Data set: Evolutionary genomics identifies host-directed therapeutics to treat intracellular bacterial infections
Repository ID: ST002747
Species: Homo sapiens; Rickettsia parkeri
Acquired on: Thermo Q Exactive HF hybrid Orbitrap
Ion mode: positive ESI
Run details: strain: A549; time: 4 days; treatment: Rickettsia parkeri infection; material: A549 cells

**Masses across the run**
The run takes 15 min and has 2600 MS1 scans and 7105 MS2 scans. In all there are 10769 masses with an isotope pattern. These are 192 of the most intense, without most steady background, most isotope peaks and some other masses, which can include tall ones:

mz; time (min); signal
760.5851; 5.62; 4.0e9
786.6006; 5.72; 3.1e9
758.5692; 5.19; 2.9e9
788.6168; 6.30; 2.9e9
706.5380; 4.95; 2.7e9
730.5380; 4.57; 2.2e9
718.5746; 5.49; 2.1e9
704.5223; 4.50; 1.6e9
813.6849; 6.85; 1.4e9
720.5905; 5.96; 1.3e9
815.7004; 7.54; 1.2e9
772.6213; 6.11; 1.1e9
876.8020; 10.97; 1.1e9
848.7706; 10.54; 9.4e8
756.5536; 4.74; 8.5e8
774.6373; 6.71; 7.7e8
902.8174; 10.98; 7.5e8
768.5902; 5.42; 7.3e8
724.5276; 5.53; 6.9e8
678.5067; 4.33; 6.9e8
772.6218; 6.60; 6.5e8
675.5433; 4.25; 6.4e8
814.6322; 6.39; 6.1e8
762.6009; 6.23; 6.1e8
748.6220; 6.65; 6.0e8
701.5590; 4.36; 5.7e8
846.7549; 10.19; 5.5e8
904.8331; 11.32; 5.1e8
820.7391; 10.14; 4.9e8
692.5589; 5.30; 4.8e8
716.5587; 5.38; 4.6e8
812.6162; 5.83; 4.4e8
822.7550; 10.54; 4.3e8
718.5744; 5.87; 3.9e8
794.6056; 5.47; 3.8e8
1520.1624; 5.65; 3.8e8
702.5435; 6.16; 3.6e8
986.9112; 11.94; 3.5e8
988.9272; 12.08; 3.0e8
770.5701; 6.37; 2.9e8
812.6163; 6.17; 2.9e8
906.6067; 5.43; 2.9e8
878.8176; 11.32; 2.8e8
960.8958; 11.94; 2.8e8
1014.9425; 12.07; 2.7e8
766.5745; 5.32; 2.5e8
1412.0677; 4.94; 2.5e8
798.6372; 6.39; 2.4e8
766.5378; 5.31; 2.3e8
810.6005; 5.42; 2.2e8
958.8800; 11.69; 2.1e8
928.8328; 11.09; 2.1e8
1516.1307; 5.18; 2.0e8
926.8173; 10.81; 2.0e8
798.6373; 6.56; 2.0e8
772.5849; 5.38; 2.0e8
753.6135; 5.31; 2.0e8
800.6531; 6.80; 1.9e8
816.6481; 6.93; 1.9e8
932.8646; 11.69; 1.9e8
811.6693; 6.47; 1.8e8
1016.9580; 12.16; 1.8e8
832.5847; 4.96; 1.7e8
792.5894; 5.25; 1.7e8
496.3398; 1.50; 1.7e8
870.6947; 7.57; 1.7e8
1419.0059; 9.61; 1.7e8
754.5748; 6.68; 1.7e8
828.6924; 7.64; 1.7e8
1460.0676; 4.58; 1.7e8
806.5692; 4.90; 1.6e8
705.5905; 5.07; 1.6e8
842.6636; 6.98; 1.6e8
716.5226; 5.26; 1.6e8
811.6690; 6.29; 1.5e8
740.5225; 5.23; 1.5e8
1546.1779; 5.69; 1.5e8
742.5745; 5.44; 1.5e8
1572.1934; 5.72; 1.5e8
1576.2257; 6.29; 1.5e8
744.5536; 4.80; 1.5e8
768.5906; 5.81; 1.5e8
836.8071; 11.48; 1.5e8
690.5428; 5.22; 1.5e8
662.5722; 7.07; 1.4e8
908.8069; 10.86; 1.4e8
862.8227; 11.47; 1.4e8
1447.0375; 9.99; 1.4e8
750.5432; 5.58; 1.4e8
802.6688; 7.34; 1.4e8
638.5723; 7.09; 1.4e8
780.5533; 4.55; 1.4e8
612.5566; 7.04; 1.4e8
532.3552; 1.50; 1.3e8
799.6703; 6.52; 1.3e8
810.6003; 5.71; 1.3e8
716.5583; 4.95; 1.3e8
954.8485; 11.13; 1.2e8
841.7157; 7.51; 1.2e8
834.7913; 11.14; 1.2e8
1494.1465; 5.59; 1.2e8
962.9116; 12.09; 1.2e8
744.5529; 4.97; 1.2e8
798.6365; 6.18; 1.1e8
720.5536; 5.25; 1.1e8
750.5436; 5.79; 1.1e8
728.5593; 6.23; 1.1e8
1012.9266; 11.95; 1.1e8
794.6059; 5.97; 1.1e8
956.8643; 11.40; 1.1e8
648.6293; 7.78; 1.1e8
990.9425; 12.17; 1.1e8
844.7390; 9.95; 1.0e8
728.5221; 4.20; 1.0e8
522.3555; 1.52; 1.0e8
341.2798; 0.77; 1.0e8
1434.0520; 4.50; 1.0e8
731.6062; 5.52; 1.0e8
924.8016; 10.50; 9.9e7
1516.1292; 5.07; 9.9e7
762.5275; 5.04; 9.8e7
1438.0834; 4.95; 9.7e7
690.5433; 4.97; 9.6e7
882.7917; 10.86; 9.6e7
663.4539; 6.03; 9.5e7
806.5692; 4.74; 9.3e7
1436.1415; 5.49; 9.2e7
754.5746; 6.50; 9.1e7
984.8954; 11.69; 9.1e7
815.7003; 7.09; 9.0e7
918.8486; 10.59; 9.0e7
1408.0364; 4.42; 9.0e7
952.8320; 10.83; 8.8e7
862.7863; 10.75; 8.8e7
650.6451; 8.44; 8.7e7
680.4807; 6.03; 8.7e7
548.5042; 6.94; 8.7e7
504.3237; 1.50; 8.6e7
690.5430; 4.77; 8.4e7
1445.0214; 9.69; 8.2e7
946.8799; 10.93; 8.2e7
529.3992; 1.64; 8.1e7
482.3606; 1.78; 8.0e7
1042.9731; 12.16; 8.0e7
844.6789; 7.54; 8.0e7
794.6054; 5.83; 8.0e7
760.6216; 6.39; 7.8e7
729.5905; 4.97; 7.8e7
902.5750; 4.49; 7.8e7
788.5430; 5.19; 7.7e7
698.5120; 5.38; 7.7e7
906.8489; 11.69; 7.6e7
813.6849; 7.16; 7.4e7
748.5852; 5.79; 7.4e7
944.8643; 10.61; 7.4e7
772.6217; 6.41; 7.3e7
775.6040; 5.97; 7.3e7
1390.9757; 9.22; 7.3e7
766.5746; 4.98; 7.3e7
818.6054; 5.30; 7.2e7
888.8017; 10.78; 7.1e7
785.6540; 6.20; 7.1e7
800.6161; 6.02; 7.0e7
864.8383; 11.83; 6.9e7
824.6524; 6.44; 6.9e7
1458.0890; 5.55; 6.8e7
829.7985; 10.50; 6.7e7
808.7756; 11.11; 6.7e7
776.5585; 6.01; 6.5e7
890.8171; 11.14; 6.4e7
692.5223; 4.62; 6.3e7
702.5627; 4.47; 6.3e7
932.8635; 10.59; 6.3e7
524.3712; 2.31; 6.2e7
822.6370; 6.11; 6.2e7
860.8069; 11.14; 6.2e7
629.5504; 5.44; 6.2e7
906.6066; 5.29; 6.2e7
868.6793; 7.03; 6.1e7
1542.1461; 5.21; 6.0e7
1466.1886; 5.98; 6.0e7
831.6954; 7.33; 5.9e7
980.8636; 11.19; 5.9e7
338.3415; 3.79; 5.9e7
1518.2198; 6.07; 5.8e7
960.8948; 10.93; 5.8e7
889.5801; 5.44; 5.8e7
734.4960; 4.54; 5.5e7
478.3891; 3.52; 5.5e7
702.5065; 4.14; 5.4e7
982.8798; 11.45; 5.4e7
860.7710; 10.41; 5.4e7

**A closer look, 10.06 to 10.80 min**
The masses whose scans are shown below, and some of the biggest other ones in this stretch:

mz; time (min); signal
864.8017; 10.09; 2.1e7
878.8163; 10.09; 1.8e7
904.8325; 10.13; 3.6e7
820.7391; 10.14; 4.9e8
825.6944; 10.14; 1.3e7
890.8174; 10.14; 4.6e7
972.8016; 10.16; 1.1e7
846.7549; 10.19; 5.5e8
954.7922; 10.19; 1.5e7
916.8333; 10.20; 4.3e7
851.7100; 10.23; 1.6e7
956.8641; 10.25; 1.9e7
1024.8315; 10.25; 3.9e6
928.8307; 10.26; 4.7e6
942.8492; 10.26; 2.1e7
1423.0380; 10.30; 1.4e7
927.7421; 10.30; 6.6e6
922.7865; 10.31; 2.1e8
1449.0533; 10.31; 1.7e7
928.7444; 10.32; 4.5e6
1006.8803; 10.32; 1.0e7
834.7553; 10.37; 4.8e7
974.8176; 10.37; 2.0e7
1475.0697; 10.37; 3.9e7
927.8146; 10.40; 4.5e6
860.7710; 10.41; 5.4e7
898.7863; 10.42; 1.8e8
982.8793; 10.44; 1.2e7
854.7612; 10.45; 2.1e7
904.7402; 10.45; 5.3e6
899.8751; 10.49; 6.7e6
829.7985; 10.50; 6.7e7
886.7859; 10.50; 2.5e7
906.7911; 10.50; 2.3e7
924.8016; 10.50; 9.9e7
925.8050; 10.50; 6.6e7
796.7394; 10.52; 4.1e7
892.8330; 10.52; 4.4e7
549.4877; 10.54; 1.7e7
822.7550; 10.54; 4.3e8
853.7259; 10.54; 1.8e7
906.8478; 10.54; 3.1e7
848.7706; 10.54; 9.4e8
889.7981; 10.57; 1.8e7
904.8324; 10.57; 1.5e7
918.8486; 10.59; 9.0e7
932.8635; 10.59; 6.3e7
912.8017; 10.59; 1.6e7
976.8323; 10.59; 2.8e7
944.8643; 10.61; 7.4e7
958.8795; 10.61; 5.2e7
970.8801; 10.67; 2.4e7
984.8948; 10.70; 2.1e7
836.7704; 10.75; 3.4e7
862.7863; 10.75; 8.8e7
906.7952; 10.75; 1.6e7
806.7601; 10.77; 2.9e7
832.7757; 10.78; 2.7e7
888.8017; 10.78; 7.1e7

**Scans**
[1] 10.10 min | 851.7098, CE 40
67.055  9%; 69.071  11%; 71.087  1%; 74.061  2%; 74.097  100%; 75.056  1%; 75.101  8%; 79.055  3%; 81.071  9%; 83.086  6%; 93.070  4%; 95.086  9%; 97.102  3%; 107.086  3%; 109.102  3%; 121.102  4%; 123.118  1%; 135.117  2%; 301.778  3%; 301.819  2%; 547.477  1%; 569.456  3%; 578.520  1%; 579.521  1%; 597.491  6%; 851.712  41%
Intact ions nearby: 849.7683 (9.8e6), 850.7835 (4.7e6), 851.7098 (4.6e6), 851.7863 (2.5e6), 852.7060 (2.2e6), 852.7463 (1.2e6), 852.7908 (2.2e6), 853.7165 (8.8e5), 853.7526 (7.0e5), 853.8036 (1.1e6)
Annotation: Ion formula probably C53H96NaO6+. Some main peaks are unassigned, so the spectrum may be mixed.

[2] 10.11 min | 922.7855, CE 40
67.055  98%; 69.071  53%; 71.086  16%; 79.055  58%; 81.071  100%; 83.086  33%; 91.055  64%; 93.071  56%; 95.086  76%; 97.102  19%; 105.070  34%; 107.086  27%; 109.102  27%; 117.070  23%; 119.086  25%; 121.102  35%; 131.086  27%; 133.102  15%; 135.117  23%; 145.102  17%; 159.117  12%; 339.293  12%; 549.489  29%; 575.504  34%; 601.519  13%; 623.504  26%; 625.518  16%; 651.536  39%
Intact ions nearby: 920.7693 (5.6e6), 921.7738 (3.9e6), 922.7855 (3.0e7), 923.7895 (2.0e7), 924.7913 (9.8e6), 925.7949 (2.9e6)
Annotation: Lipid: TG 56:7 (C59H100O6, [M+NH4]+). Only the total of carbons and double bonds is known.
Fragment ions: 159.117 C12H15+; 145.102 C11H13+; 135.117 C10H15+; 133.102 C10H13+; 131.086 C10H11+; 121.102 C9H13+; 119.086 C9H11+; 117.070 C9H9+; 109.102 C8H13+; 107.086 C8H11+; 105.070 C8H9+; 97.102 C7H13+; 95.086 C7H11+; 93.071 C7H9+; 91.055 C7H7+; 83.086 C6H11+; 81.071 C6H9+; 79.055 C6H7+; 71.086 C5H11+; 69.071 C5H9+; 67.055 C5H7+

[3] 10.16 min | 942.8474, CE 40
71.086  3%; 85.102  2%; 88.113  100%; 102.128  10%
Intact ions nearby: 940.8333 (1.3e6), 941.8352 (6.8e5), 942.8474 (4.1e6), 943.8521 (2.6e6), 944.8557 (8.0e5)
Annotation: Ion formula probably C60H112NO6+.

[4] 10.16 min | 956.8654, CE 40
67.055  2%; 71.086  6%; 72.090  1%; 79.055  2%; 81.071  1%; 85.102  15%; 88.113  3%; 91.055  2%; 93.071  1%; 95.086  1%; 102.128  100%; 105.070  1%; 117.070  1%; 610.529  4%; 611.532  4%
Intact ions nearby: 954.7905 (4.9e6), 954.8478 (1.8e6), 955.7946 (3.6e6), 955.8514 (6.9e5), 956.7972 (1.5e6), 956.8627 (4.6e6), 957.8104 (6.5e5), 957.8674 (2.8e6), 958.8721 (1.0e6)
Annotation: Ion formula probably C61H114NO6+.
Fragment ions: 85.102 C6H13+; 71.086 C5H11+

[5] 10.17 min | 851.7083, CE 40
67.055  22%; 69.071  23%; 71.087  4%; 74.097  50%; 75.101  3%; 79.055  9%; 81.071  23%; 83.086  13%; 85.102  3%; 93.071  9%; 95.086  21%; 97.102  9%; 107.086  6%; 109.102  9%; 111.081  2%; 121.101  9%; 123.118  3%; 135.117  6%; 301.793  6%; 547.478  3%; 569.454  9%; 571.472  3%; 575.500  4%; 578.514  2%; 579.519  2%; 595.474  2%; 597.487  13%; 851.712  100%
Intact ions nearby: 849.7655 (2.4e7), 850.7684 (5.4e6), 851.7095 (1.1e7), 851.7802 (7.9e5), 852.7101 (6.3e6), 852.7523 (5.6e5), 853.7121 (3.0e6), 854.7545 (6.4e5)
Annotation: Ion formula probably C53H96NaO6+. Likely class: Glycerolipids.
Fragment ions: 851.712 C53H96NaO6+ precursor; 571.472 C35H64NaO4+; 135.117 C10H15+; 123.118 C9H15+; 121.101 C9H13+; 111.081 C7H11O+; 109.102 C8H13+; 107.086 C8H11+; 97.102 C7H13+; 95.086 C7H11+; 93.071 C7H9+; 85.102 C6H13+; 83.086 C6H11+; 81.071 C6H9+; 79.055 C6H7+; 71.087 C5H11+; 69.071 C5H9+; 67.055 C5H7+

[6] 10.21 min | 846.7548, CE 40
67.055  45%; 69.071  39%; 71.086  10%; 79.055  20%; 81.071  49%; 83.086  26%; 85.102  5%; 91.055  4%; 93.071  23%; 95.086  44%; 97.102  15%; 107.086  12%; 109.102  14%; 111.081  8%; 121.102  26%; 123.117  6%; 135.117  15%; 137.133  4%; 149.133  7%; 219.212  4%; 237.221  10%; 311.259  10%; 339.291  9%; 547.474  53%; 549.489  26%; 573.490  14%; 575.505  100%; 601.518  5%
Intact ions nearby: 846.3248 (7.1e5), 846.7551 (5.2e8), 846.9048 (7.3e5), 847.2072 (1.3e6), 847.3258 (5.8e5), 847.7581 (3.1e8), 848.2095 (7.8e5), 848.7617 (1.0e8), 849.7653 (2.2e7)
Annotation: Lipid: TG 50:3 (C53H96O6, [M+NH4]+). Sum composition; the individual chains are not resolved.
Fragment ions: 573.490 C37H65O4+; 547.474 C35H63O4+; 339.291 C21H39O3+; 311.259 C19H35O3+; 219.212 C16H27+; 149.133 C11H17+; 137.133 C10H17+; 135.117 C10H15+; 123.117 C9H15+; 121.102 C9H13+; 111.081 C7H11O+; 109.102 C8H13+; 107.086 C8H11+; 97.102 C7H13+; 95.086 C7H11+; 93.071 C7H9+; 91.055 C7H7+; 85.102 C6H13+; 83.086 C6H11+; 81.071 C6H9+; 79.055 C6H7+; 71.086 C5H11+; 69.071 C5H9+; 67.055 C5H7+

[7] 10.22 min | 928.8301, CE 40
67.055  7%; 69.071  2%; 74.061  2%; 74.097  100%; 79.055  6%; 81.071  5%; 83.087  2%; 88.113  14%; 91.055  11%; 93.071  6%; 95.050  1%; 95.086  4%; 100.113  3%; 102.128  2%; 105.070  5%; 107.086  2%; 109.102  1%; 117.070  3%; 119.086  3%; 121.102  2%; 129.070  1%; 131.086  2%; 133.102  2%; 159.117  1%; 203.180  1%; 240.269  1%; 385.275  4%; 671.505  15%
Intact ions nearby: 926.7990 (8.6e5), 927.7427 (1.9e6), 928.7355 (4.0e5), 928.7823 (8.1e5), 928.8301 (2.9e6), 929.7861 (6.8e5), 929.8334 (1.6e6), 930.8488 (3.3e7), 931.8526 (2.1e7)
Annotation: Ion formula probably C59H110NO6+.
Fragment ions: 385.275 C25H37O3+; 105.070 C8H9+; 93.071 C7H9+; 91.055 C7H7+; 81.071 C6H9+; 79.055 C6H7+; 67.055 C5H7+

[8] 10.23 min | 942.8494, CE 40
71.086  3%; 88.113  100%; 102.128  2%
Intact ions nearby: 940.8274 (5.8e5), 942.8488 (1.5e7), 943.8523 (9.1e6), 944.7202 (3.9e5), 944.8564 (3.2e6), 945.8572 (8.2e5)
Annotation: Ion formula probably C60H112NO6+.

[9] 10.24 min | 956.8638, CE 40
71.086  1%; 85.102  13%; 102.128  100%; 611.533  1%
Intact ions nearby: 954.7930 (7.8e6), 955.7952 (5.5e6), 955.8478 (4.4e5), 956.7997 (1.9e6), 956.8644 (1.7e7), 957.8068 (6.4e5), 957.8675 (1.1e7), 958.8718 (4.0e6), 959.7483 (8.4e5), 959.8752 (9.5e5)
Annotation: Ion formula probably C61H114NO6+.
Fragment ions: 85.102 C6H13+

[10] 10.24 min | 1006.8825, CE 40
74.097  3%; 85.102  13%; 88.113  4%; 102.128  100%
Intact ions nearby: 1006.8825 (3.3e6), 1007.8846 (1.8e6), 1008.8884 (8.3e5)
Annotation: Ion formula probably C65H116NO6+.
Fragment ions: 85.102 C6H13+

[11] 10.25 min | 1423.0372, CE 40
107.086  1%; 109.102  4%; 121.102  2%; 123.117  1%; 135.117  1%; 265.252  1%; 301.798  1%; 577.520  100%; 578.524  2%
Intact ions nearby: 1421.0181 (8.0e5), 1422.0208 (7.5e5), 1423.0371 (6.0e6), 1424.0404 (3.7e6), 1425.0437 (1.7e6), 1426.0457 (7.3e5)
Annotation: Composition C77H150NO17P2+; not identified further. Some main peaks are unassigned, so the spectrum may be mixed.

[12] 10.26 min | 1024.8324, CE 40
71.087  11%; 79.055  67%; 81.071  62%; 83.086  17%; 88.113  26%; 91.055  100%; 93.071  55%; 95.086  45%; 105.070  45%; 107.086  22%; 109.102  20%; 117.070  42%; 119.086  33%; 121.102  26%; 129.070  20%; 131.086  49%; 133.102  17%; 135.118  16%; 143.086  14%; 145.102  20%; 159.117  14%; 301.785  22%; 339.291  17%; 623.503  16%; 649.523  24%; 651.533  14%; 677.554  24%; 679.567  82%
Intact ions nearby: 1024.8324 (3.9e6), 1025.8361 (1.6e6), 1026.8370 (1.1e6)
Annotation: Ion formula probably C67H110NO6+.
Fragment ions: 677.554 C45H73O4+; 649.523 C43H69O4+; 339.291 C21H39O3+; 159.117 C12H15+; 145.102 C11H13+; 143.086 C11H11+; 135.118 C10H15+; 133.102 C10H13+; 131.086 C10H11+; 129.070 C10H9+; 121.102 C9H13+; 119.086 C9H11+; 117.070 C9H9+; 109.102 C8H13+; 107.086 C8H11+; 105.070 C8H9+; 95.086 C7H11+; 93.071 C7H9+; 91.055 C7H7+; 83.086 C6H11+; 81.071 C6H9+; 79.055 C6H7+; 71.087 C5H11+

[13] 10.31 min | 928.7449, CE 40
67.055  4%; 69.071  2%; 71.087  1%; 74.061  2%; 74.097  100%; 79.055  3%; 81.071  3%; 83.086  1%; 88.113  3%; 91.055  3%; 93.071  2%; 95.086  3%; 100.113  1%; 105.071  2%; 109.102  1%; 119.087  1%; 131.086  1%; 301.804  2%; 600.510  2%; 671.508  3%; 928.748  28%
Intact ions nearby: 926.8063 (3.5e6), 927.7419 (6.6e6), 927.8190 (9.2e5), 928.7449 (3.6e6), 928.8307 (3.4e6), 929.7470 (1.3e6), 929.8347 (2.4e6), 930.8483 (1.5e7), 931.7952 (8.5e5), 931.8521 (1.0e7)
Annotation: Ion formula probably C59H100NaO6+. What was isolated is the M+1 isotope of that ion.

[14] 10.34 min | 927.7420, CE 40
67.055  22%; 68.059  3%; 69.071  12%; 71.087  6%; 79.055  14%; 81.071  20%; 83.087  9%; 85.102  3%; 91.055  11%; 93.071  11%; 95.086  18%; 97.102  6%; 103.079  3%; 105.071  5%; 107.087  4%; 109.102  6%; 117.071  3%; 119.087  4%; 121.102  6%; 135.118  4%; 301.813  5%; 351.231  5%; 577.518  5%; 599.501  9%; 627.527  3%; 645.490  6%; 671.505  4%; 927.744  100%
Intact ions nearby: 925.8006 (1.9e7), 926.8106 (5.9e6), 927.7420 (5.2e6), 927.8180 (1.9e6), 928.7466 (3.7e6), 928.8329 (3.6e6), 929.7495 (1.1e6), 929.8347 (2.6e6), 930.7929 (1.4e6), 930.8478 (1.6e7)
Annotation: This mass peaks at the same time as that of scan 2, and together they fit one molecule, C59H100O6, as [M+NH4]+ there and [M+Na]+ here. The ion is then C59H100NaO6+.
Fragment ions: 927.744 C59H100NaO6+ precursor; 671.505 C43H68NaO4+; 351.231 C22H32NaO2+; 135.118 C10H15+; 121.102 C9H13+; 119.087 C9H11+; 117.071 C9H9+; 109.102 C8H13+; 107.087 C8H11+; 105.071 C8H9+; 97.102 C7H13+; 95.086 C7H11+; 93.071 C7H9+; 91.055 C7H7+; 85.102 C6H13+; 83.087 C6H11+; 81.071 C6H9+; 79.055 C6H7+; 71.087 C5H11+; 69.071 C5H9+; 67.055 C5H7+

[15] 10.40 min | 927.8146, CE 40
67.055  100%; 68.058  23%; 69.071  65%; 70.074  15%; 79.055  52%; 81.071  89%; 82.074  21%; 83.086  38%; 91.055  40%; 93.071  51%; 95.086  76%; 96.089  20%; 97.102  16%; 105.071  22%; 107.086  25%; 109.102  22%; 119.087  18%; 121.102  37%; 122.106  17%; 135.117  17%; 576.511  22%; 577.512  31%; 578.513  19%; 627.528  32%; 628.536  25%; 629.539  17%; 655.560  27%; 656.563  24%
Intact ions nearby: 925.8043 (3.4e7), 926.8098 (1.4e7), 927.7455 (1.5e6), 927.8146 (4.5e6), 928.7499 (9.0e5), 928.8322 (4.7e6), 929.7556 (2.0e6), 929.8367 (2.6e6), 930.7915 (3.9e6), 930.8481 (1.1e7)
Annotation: Ion formula probably C58H107N2O6+. This ion alone may not settle the call.
Fragment ions: 656.563 C42H74NO4+; 628.536 C40H70NO4+; 577.512 C36H67NO4+•; 135.117 C10H15+; 121.102 C9H13+; 119.087 C9H11+; 109.102 C8H13+; 107.086 C8H11+; 105.071 C8H9+; 97.102 C7H13+; 95.086 C7H11+; 93.071 C7H9+; 91.055 C7H7+; 83.086 C6H11+; 81.071 C6H9+; 79.055 C6H7+; 69.071 C5H9+; 67.055 C5H7+

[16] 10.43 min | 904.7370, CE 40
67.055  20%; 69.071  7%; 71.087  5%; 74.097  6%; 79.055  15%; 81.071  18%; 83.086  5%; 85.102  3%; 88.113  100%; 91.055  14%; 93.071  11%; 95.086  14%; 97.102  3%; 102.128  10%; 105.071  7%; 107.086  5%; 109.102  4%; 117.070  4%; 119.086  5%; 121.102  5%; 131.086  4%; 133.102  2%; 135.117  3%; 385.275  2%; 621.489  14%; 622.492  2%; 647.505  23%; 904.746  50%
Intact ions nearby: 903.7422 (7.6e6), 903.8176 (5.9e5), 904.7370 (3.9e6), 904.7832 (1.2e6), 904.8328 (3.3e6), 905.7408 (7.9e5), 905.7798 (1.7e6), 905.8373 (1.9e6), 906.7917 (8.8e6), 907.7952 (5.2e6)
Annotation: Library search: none. No formula scored well. Small ions: 121.102 C9H13+, 119.086 C9H11+, 105.071 C8H9+, 102.128 C6H16N+, 95.086 C7H11+, 93.071 C7H9+, 91.055 C7H7+, 88.113 C5H14N+, 83.086 C6H11+, 81.071 C6H9+, 79.055 C6H7+, 74.097 C4H12N+, 69.071 C5H9+, 67.055 C5H7+. The spectrum may be mixed.

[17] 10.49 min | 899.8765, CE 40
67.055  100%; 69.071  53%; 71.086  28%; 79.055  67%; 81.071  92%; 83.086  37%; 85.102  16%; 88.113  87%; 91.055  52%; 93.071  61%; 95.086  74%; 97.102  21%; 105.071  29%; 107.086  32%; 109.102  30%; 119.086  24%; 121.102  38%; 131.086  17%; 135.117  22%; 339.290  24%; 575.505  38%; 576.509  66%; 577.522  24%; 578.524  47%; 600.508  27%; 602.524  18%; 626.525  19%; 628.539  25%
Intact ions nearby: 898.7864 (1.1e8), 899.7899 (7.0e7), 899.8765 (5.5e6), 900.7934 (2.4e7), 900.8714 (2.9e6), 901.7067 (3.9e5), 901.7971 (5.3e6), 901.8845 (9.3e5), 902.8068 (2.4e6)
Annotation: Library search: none. No formula scored well. Small ions: 131.086 C10H11+, 121.102 C9H13+, 119.086 C9H11+, 109.102 C8H13+, 107.086 C8H11+, 105.071 C8H9+, 97.102 C7H13+, 95.086 C7H11+, 93.071 C7H9+, 91.055 C7H7+, 88.113 C5H14N+, 85.102 C6H13+, 83.086 C6H11+, 81.071 C6H9+, 79.055 C6H7+, 71.086 C5H11+, 69.071 C5H9+, 67.055 C5H7+. Often a marker: 91.055 (benzyl or tropylium); isomers are possible. The spectrum may be mixed.

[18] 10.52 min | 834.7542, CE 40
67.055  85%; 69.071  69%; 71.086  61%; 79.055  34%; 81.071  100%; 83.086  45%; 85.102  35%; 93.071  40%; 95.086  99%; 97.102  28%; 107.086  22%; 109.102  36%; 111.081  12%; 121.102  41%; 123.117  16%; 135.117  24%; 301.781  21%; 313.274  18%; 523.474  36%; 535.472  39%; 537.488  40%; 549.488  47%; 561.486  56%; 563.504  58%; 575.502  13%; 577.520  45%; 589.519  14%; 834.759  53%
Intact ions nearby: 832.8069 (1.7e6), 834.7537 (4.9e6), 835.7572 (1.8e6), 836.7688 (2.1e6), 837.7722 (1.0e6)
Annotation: Level 3: TG 49:2 | C52H96O6 | [M+NH4]+.
Fragment ions: 834.759 C52H100NO6+ precursor; 523.474 C33H63O4+; 135.117 C10H15+; 123.117 C9H15+; 121.102 C9H13+; 111.081 C7H11O+; 109.102 C8H13+; 107.086 C8H11+; 97.102 C7H13+; 95.086 C7H11+; 93.071 C7H9+; 85.102 C6H13+; 83.086 C6H11+; 81.071 C6H9+; 79.055 C6H7+; 71.086 C5H11+; 69.071 C5H9+; 67.055 C5H7+

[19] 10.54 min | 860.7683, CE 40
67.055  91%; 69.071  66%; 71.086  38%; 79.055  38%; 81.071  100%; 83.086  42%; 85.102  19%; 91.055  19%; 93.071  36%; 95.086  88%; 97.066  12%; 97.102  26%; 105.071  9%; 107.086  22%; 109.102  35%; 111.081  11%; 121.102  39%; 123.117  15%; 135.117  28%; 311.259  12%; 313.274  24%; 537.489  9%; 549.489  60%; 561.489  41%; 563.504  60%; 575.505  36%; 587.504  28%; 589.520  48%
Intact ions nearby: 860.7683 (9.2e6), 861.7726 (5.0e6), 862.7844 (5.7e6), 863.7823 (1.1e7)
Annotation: Level 3: TG 51:3 | C54H98O6 | [M+NH4]+.
Fragment ions: 311.259 C19H35O3+; 135.117 C10H15+; 123.117 C9H15+; 121.102 C9H13+; 111.081 C7H11O+; 109.102 C8H13+; 107.086 C8H11+; 105.071 C8H9+; 97.102 C7H13+; 97.066 C6H9O+; 95.086 C7H11+; 93.071 C7H9+; 91.055 C7H7+; 85.102 C6H13+; 83.086 C6H11+; 81.071 C6H9+; 79.055 C6H7+; 71.086 C5H11+; 69.071 C5H9+; 67.055 C5H7+

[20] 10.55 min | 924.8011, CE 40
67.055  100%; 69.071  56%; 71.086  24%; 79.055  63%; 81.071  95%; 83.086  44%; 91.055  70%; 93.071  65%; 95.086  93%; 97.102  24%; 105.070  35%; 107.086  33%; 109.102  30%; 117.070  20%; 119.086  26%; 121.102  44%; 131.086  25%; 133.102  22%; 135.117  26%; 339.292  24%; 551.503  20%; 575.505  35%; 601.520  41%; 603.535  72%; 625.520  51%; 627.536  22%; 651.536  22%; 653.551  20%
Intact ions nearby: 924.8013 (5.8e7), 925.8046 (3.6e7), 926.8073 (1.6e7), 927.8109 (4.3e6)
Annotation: Lipid: TG 56:6 (C59H102O6, [M+NH4]+).
Fragment ions: 339.292 C21H39O3+; 135.117 C10H15+; 133.102 C10H13+; 131.086 C10H11+; 121.102 C9H13+; 119.086 C9H11+; 117.070 C9H9+; 109.102 C8H13+; 107.086 C8H11+; 105.070 C8H9+; 97.102 C7H13+; 95.086 C7H11+; 93.071 C7H9+; 91.055 C7H7+; 83.086 C6H11+; 81.071 C6H9+; 79.055 C6H7+; 71.086 C5H11+; 69.071 C5H9+; 67.055 C5H7+

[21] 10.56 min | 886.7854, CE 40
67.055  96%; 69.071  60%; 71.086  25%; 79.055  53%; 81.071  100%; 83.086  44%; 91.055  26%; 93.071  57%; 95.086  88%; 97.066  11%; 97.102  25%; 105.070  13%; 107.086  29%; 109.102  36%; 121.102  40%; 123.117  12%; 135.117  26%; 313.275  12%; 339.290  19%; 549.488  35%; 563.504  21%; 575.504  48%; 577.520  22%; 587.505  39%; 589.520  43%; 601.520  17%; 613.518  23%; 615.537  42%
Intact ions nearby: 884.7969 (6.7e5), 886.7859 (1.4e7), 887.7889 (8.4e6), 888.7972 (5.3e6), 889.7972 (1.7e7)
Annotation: Lipid: TG 53:4 (C56H100O6, [M+NH4]+).
Fragment ions: 615.537 C40H71O4+; 135.117 C10H15+; 123.117 C9H15+; 121.102 C9H13+; 109.102 C8H13+; 107.086 C8H11+; 105.070 C8H9+; 97.102 C7H13+; 97.066 C6H9O+; 95.086 C7H11+; 93.071 C7H9+; 91.055 C7H7+; 83.086 C6H11+; 81.071 C6H9+; 79.055 C6H7+; 71.086 C5H11+; 69.071 C5H9+; 67.055 C5H7+

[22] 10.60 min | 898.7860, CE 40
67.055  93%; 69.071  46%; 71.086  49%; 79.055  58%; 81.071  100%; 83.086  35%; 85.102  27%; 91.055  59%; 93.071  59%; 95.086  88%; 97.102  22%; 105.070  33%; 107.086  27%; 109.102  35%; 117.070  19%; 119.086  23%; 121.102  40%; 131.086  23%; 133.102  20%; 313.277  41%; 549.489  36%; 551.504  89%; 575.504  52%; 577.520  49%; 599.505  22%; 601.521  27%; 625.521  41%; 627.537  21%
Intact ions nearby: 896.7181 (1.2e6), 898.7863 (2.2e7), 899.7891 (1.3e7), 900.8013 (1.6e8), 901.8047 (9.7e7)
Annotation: Lipid: TG 54:5 (C57H100O6, [M+NH4]+).
Fragment ions: 627.537 C41H71O4+; 625.521 C41H69O4+; 133.102 C10H13+; 131.086 C10H11+; 121.102 C9H13+; 119.086 C9H11+; 117.070 C9H9+; 109.102 C8H13+; 107.086 C8H11+; 105.070 C8H9+; 97.102 C7H13+; 95.086 C7H11+; 93.071 C7H9+; 91.055 C7H7+; 85.102 C6H13+; 83.086 C6H11+; 81.071 C6H9+; 79.055 C6H7+; 71.086 C5H11+; 69.071 C5H9+; 67.055 C5H7+

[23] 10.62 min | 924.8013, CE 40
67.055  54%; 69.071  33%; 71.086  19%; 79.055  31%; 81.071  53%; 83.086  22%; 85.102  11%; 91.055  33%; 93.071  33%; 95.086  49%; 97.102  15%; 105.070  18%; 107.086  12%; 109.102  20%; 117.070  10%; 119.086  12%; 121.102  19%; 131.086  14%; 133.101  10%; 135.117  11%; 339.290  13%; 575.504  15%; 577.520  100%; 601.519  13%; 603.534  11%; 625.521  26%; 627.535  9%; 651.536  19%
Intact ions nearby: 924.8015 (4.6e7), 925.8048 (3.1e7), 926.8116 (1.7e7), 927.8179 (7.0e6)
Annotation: [M+NH4]+ of TG 56:6, C59H102O6 (rule-based lipid annotation).
Fragment ions: 135.117 C10H15+; 133.101 C10H13+; 131.086 C10H11+; 121.102 C9H13+; 119.086 C9H11+; 117.070 C9H9+; 109.102 C8H13+; 107.086 C8H11+; 105.070 C8H9+; 97.102 C7H13+; 95.086 C7H11+; 93.071 C7H9+; 91.055 C7H7+; 85.102 C6H13+; 83.086 C6H11+; 81.071 C6H9+; 79.055 C6H7+; 71.086 C5H11+; 69.071 C5H9+; 67.055 C5H7+

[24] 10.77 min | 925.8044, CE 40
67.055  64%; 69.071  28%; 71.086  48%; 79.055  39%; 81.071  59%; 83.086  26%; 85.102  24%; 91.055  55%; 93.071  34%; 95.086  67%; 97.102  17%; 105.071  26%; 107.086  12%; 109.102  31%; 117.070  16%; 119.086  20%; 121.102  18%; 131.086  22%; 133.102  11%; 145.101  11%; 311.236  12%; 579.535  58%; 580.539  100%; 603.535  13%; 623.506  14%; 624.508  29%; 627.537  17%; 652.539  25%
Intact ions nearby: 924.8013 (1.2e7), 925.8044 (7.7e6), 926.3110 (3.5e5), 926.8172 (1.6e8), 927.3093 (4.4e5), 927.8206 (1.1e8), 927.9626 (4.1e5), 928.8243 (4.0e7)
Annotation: Composition C59H106NO6+; not identified further. Likely class: Glycerolipids. What was isolated is the M+1 isotope of that ion.

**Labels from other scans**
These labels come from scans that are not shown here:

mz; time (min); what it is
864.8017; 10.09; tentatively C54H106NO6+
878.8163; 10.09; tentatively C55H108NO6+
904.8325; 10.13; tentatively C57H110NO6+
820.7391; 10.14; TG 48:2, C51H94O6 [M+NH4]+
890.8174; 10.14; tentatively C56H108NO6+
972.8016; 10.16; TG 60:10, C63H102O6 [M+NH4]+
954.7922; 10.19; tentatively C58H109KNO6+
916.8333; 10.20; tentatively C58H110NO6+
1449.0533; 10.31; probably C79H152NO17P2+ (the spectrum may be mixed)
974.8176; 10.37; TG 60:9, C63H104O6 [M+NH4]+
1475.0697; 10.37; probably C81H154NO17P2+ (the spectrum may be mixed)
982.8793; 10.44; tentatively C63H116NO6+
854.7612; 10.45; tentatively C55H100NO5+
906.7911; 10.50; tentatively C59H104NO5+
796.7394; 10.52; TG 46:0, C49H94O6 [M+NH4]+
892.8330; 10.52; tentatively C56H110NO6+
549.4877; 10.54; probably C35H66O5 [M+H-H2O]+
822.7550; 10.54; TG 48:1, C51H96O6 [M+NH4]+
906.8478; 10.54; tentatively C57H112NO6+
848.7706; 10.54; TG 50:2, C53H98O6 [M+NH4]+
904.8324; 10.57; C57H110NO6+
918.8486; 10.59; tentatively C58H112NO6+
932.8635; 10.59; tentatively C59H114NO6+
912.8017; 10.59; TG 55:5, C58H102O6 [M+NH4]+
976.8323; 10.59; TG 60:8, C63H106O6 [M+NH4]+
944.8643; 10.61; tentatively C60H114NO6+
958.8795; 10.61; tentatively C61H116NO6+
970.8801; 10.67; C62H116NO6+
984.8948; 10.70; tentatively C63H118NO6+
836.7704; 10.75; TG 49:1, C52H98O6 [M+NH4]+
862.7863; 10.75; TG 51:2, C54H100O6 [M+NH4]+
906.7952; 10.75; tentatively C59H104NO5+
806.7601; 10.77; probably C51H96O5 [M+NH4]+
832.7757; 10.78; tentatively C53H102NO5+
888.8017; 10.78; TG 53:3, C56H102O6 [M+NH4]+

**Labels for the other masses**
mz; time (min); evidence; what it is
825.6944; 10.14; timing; probably [M+Na]+ of the molecule that gives 820.7391 (TG 48:2)
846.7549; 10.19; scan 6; TG 50:3, C53H96O6 [M+NH4]+
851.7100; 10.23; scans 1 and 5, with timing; probably [M+Na]+ of the molecule that gives 846.7549 (TG 50:3)
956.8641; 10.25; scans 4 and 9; tentatively C61H114NO6+
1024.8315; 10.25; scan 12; tentatively C67H110NO6+
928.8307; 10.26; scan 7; tentatively C59H110NO6+
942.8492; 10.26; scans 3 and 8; tentatively C60H112NO6+
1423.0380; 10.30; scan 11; probably C77H150NO17P2+ (the spectrum may be mixed)
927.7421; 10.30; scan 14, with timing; probably [M+Na]+ of the molecule that gives 922.7865 (TG 56:7)
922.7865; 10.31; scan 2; TG 56:7, C59H100O6 [M+NH4]+
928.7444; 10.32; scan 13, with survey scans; probably an isotope peak of 927.7421
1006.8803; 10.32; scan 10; tentatively C65H116NO6+
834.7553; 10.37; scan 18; TG 49:2, C52H96O6 [M+NH4]+
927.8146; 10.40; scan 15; tentatively C58H107N2O6+
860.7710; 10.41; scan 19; TG 51:3, C54H98O6 [M+NH4]+
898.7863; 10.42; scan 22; TG 54:5, C57H100O6 [M+NH4]+
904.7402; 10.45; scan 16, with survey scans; probably an isotope peak of 903.7420
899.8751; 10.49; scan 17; no label
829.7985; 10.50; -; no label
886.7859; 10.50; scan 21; TG 53:4, C56H100O6 [M+NH4]+
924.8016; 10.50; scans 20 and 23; TG 56:6, C59H102O6 [M+NH4]+
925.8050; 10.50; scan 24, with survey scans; probably an isotope peak of 924.8016
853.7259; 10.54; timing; probably [M+Na]+ of the molecule that gives 848.7706 (TG 50:2)
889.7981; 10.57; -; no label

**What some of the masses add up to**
- At 10.14 min, 2 masses probably come from one molecule, TG 48:2 (C51H94O6): 820.7391 [M+NH4]+ and 825.6944 [M+Na]+.
- At 10.19 min, 2 masses probably come from one molecule, TG 50:3 (C53H96O6): 846.7549 [M+NH4]+ and 851.7100 [M+Na]+.
- At 10.31 min, 2 masses probably come from one molecule, TG 56:7 (C59H100O6): 922.7865 [M+NH4]+ and 927.7421 [M+Na]+.
- At 10.54 min, 2 masses probably come from one molecule, TG 50:2 (C53H98O6): 848.7706 [M+NH4]+ and 853.7259 [M+Na]+.